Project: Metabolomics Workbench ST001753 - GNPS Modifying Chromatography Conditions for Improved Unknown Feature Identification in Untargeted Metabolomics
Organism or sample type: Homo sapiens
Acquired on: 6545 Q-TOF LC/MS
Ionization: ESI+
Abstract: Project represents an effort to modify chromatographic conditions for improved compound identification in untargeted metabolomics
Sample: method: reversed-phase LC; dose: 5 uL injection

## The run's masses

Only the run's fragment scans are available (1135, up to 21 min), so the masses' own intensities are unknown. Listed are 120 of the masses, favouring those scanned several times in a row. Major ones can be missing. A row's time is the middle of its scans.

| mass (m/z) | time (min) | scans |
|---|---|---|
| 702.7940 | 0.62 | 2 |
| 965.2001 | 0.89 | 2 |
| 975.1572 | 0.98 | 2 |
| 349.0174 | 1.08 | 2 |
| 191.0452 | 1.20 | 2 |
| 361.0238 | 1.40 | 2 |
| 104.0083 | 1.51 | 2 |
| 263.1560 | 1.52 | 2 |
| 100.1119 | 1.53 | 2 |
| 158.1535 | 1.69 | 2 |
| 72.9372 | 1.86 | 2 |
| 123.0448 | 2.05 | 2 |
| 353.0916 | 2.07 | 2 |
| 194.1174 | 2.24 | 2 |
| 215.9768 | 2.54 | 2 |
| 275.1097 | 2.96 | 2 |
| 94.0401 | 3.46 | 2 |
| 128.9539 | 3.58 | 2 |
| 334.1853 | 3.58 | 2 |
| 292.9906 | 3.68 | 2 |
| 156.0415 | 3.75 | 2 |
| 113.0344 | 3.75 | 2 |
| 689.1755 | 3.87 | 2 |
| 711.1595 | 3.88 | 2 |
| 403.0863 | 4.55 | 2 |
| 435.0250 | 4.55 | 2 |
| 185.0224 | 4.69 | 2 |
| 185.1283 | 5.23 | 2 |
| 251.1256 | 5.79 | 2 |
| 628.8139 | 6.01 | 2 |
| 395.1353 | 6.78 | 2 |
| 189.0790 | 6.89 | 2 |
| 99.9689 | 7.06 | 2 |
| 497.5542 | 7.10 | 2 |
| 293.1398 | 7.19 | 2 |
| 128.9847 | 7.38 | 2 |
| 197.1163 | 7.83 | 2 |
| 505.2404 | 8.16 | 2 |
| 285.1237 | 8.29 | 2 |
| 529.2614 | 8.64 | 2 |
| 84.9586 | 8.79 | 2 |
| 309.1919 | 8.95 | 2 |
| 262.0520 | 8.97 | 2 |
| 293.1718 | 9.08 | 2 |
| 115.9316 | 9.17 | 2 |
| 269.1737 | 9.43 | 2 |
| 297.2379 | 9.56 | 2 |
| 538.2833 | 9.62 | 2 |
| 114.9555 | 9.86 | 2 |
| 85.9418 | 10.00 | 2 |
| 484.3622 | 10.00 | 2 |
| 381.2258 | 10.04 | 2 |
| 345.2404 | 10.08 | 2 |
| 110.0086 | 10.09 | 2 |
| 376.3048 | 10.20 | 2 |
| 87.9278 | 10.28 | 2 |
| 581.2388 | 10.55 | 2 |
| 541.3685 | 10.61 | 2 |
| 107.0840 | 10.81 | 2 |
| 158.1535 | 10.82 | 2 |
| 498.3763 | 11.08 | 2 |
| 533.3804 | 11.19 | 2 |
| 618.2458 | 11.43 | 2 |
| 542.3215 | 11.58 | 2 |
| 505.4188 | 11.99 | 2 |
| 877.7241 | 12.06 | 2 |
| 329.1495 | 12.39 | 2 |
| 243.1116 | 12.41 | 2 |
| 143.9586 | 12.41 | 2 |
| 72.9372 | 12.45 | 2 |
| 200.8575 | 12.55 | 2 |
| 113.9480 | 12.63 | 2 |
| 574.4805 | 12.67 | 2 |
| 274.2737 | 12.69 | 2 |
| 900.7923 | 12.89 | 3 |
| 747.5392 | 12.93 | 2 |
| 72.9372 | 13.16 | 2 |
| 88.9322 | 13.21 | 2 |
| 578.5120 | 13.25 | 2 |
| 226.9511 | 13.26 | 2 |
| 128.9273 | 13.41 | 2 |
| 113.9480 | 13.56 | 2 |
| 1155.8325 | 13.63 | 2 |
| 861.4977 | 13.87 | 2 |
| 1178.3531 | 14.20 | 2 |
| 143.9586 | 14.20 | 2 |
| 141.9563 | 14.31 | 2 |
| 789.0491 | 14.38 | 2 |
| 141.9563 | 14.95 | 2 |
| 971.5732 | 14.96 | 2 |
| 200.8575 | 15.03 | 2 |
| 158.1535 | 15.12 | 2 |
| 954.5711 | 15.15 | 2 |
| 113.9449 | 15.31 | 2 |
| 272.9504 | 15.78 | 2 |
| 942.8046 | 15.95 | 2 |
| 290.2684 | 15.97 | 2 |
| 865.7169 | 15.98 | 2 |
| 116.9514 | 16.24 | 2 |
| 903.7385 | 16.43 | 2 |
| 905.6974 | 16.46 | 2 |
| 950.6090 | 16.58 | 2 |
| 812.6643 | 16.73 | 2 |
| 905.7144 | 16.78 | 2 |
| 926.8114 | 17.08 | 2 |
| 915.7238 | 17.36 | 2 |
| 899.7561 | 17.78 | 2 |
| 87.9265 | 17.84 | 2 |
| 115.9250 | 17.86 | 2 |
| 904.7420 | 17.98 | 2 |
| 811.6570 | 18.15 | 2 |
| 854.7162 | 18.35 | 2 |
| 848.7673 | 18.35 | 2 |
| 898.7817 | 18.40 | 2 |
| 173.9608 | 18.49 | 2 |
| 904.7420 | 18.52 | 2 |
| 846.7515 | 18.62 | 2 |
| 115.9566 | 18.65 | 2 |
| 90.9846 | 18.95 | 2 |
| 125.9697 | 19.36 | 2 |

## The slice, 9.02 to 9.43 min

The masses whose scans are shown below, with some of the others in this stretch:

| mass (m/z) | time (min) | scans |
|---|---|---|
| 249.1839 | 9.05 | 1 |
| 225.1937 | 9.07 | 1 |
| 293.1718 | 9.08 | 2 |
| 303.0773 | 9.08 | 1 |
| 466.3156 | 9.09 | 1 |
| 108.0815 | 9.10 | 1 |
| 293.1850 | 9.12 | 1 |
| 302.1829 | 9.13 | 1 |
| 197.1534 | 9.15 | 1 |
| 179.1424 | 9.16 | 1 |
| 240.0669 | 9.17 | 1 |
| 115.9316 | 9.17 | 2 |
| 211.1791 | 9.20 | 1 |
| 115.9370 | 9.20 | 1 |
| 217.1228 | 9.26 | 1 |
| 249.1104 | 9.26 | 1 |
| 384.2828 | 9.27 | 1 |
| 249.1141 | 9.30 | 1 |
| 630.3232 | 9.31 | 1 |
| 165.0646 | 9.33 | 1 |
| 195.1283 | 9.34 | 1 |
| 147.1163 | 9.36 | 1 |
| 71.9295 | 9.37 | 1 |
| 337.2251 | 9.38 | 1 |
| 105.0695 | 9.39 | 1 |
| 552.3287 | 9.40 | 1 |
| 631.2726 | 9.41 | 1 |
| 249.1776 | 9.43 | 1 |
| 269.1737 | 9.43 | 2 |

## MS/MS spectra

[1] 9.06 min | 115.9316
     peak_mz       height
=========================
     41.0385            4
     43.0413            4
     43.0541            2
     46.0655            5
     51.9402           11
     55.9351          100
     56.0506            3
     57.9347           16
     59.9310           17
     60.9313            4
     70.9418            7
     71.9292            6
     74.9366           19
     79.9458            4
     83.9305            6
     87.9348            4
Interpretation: Likely inorganic or metal-containing ion.

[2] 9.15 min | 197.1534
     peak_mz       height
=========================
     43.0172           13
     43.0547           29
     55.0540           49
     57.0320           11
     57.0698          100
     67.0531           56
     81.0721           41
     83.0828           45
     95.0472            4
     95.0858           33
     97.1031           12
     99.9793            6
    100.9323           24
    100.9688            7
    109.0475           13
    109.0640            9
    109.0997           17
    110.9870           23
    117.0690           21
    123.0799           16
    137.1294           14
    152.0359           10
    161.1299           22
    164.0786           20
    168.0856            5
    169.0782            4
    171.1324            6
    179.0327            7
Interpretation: Composition C12H21O2+; not identified further.
Peaks: 43.0172 = C2H3O+; 43.0547 = C3H7+; 55.0540 = C4H7+; 57.0698 = C4H9+; 67.0531 = C5H7+; 95.0858 = C7H11+; 109.0640 = C7H9O+ (loss of C5H12O); 117.0690 = C9H9+; 123.0799 = C8H11O+ (loss of C4H10O)

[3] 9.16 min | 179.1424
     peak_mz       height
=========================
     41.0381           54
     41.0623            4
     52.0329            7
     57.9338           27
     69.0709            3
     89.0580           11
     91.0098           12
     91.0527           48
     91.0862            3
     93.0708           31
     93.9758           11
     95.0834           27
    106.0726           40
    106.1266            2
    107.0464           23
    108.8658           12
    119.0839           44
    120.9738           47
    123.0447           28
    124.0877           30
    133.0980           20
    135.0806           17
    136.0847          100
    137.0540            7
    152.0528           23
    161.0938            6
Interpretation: Tentative composition C12H19O+. Much of the strong signal is not assigned to this ion.

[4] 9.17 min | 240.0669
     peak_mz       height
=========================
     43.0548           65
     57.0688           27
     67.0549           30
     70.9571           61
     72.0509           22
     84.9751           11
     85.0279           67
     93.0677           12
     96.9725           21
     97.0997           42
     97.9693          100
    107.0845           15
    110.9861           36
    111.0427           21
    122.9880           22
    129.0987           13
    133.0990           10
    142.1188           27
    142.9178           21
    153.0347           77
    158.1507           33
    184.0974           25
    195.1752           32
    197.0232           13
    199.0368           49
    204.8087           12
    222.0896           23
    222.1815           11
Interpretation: Fragments with one fitting formula: 85.0279 C4H5O2+, 57.0688 C4H9+, 43.0548 C3H7+.

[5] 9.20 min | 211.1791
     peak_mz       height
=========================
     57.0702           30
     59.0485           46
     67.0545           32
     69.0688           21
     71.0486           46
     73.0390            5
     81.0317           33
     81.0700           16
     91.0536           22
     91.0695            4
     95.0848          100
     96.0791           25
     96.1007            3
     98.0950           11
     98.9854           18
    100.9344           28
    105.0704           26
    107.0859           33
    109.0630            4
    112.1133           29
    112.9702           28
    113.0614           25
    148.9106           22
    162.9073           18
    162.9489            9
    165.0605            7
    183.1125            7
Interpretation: Tentative formulas, best first: C12H23N2O+ 0.13. Fragments with one fitting formula: 107.0859 C8H11+, 81.0700 C6H9+, 69.0688 C5H9+, 67.0545 C5H7+, 59.0485 C3H7O+, 57.0702 C4H9+.

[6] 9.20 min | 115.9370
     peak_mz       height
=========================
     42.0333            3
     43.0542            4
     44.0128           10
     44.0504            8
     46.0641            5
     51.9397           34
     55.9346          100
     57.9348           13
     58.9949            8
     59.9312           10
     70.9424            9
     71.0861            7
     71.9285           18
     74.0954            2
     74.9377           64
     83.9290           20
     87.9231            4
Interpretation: Likely inorganic or metal-containing ion.

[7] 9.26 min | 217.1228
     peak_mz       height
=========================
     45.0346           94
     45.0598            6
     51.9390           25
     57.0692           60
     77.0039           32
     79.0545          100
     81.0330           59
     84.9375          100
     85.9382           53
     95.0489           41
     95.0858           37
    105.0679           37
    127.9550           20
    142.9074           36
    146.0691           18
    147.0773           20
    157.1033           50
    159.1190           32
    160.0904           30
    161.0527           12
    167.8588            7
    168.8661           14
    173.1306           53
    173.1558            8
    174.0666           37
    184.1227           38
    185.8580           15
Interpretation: Fragments with one fitting formula: 95.0858 C7H11+, 79.0545 C6H7+, 57.0692 C4H9+, 45.0346 C2H5O+.

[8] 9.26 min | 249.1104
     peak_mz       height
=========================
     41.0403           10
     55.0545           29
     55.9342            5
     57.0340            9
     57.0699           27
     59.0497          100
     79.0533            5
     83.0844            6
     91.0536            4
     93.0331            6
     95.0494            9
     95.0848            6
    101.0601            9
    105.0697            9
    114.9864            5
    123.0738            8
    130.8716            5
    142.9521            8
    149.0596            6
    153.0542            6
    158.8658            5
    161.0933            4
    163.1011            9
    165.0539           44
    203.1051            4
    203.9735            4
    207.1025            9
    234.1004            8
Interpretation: Tentative composition C12H18NaO4+.
Peaks: 55.0545 = C4H7+; 57.0340 = C3H5O+; 57.0699 = C4H9+; 59.0497 = C3H7O+; 79.0533 = C6H7+; 83.0844 = C6H11+; 93.0331 = C6H5O+; 95.0494 = C6H7O+; 95.0848 = C7H11+; 101.0601 = C5H9O2+; 105.0697 = C8H9+; 149.0596 = C9H9O2+; 153.0542 = C8H9O3+ (loss of C4H9NaO); 165.0539 = C9H9O3+; 203.1051 = C11H16NaO2+ (loss of CH2O2); 207.1025 = C12H15O3+
Possible structures for C12H18O4 [M+Na]+ (probability): Dibutyl squarate, CCCCOc1c(OCCCC)c(=O)c1=O 0.23; something else 0.77

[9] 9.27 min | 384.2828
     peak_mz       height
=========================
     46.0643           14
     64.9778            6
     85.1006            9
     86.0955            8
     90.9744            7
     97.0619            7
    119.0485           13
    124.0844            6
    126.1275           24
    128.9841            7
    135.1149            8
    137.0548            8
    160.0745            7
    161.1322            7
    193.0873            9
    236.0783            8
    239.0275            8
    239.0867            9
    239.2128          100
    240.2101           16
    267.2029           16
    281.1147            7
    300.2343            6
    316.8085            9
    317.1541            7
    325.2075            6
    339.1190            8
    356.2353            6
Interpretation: Fragments with one fitting formula: 161.1322 C12H17+, 126.1275 C8H16N+, 86.0955 C5H12N+, 85.1006 C6H13+, 46.0643 C2H8N+.

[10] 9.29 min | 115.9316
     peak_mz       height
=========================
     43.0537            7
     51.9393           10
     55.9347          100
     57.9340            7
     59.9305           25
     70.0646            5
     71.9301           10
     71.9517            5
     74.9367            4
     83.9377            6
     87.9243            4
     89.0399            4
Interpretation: Likely inorganic or metal-containing ion.

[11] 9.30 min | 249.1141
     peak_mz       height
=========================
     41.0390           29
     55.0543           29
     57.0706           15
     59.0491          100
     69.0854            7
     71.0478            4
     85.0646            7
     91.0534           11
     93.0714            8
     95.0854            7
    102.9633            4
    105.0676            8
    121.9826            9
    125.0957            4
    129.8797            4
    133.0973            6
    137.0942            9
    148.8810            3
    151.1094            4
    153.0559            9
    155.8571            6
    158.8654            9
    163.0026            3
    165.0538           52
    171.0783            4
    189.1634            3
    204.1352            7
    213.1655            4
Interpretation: Tentative formulas, best first: C14H17O4+ 0.20. Fragments with one fitting formula: 95.0854 C7H11+, 59.0491 C3H7O+, 57.0706 C4H9+, 55.0543 C4H7+, 41.0390 C3H5+.

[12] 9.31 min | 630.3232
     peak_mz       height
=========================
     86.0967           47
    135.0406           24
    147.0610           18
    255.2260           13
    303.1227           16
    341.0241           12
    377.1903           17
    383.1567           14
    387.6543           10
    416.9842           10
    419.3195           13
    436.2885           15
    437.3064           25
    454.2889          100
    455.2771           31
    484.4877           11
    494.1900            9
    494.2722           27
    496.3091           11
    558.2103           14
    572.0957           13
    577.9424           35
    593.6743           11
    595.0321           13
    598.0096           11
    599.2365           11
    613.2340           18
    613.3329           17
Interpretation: Precursor loses C6H8O6 to 454.2889. Fragments with one fitting formula: 86.0967 C5H12N+. Possible markers: 86.0967 (leucine or isoleucine immonium).

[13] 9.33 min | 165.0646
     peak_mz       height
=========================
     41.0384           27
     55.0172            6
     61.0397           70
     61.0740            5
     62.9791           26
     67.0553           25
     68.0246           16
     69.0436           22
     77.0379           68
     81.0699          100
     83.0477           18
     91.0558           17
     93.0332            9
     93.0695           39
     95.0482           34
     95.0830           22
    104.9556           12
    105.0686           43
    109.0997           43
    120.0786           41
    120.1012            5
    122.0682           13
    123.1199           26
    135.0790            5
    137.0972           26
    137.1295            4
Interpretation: Fragments with one fitting formula: 93.0695 C7H9+, 81.0699 C6H9+, 77.0379 C6H5+, 69.0436 C3H5N2+, 67.0553 C5H7+, 55.0172 C3H3O+, 41.0384 C3H5+.

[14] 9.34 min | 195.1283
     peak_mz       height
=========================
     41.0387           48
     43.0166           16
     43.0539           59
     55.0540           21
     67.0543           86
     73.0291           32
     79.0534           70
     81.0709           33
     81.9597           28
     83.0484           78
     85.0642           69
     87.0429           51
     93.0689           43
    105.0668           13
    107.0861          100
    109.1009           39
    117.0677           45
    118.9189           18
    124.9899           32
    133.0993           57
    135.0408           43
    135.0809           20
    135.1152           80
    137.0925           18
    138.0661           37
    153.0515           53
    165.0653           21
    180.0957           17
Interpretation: Unassigned.

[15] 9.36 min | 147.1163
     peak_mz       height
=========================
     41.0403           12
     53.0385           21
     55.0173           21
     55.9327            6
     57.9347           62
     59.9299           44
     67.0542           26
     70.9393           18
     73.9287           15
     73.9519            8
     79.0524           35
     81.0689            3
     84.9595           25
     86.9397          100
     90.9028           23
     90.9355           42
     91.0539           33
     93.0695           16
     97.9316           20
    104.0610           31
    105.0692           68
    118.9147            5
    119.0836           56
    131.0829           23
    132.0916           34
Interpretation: Tentative composition C11H15+. Much of the strong signal is not assigned to this ion.

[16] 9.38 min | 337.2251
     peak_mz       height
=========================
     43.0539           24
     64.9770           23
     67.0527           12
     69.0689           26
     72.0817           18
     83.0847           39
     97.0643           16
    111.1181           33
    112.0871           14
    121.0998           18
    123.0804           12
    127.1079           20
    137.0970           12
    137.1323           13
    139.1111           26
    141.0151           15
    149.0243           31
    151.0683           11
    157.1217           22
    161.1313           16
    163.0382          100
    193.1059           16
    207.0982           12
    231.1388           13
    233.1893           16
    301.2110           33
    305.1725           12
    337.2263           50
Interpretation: Fragments with one fitting formula: 137.1323 C10H17+, 137.0970 C9H13O+, 83.0847 C6H11+, 72.0817 C4H10N+, 69.0689 C5H9+, 43.0539 C3H7+.

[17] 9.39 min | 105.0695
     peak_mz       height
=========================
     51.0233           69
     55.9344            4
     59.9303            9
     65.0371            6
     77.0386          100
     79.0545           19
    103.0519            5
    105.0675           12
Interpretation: Composition C8H9+; not identified further.
Peaks: 51.0233 = C4H3+ (loss of C4H6); 77.0386 = C6H5+ (loss of C2H4); 79.0545 = C6H7+ (loss of C2H2)

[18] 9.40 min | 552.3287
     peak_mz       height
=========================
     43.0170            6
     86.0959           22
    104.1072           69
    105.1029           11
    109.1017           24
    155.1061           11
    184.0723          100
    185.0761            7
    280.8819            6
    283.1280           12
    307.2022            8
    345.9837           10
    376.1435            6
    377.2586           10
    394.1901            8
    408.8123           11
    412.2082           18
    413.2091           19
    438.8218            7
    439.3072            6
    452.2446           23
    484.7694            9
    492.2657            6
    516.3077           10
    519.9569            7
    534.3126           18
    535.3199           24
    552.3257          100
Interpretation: Tentative composition C26H51NO9P+.
Peaks: 43.0170 = C2H3O+; 86.0959 = C5H12N+; 104.1072 = C5H14NO+; 109.1017 = C8H13+; 155.1061 = C9H15O2+; 184.0723 = C5H15NO4P+; 283.1280 = C11H24O6P+; 307.2022 = C15H32O4P+; 412.2082 = C17H35NO8P+; 439.3072 = C25H43O6+; 516.3077 = C26H47NO7P+ (loss of 2 H2O); 552.3257 = C26H51NO9P+ (precursor)

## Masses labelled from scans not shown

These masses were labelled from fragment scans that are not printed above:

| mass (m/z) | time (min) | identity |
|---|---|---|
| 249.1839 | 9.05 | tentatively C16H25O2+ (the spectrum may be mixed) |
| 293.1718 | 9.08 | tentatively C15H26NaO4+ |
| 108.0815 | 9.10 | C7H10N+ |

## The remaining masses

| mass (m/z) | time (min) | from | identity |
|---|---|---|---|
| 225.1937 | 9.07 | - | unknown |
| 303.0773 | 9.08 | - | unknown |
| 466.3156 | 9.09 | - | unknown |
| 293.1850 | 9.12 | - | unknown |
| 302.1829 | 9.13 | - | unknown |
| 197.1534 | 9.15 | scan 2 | C12H21O2+ |
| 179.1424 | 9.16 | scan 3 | tentatively C12H19O+ (the spectrum may be mixed) |
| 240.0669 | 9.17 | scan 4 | unknown |
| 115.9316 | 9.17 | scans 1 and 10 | probably an inorganic or metal-containing ion |
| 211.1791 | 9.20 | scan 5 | unknown |
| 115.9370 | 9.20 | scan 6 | probably an inorganic or metal-containing ion |
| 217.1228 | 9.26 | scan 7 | unknown |
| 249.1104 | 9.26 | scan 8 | tentatively C12H18NaO4+ |
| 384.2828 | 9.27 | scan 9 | unknown |
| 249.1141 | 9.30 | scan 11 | unknown |
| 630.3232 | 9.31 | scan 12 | unknown |
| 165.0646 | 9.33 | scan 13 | unknown |
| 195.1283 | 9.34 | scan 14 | unknown |
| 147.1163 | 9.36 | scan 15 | tentatively C11H15+ (the spectrum may be mixed) |
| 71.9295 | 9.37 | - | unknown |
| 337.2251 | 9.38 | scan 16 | unknown |
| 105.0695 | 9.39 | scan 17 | C8H9+ |
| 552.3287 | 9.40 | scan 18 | tentatively C26H51NO9P+ |
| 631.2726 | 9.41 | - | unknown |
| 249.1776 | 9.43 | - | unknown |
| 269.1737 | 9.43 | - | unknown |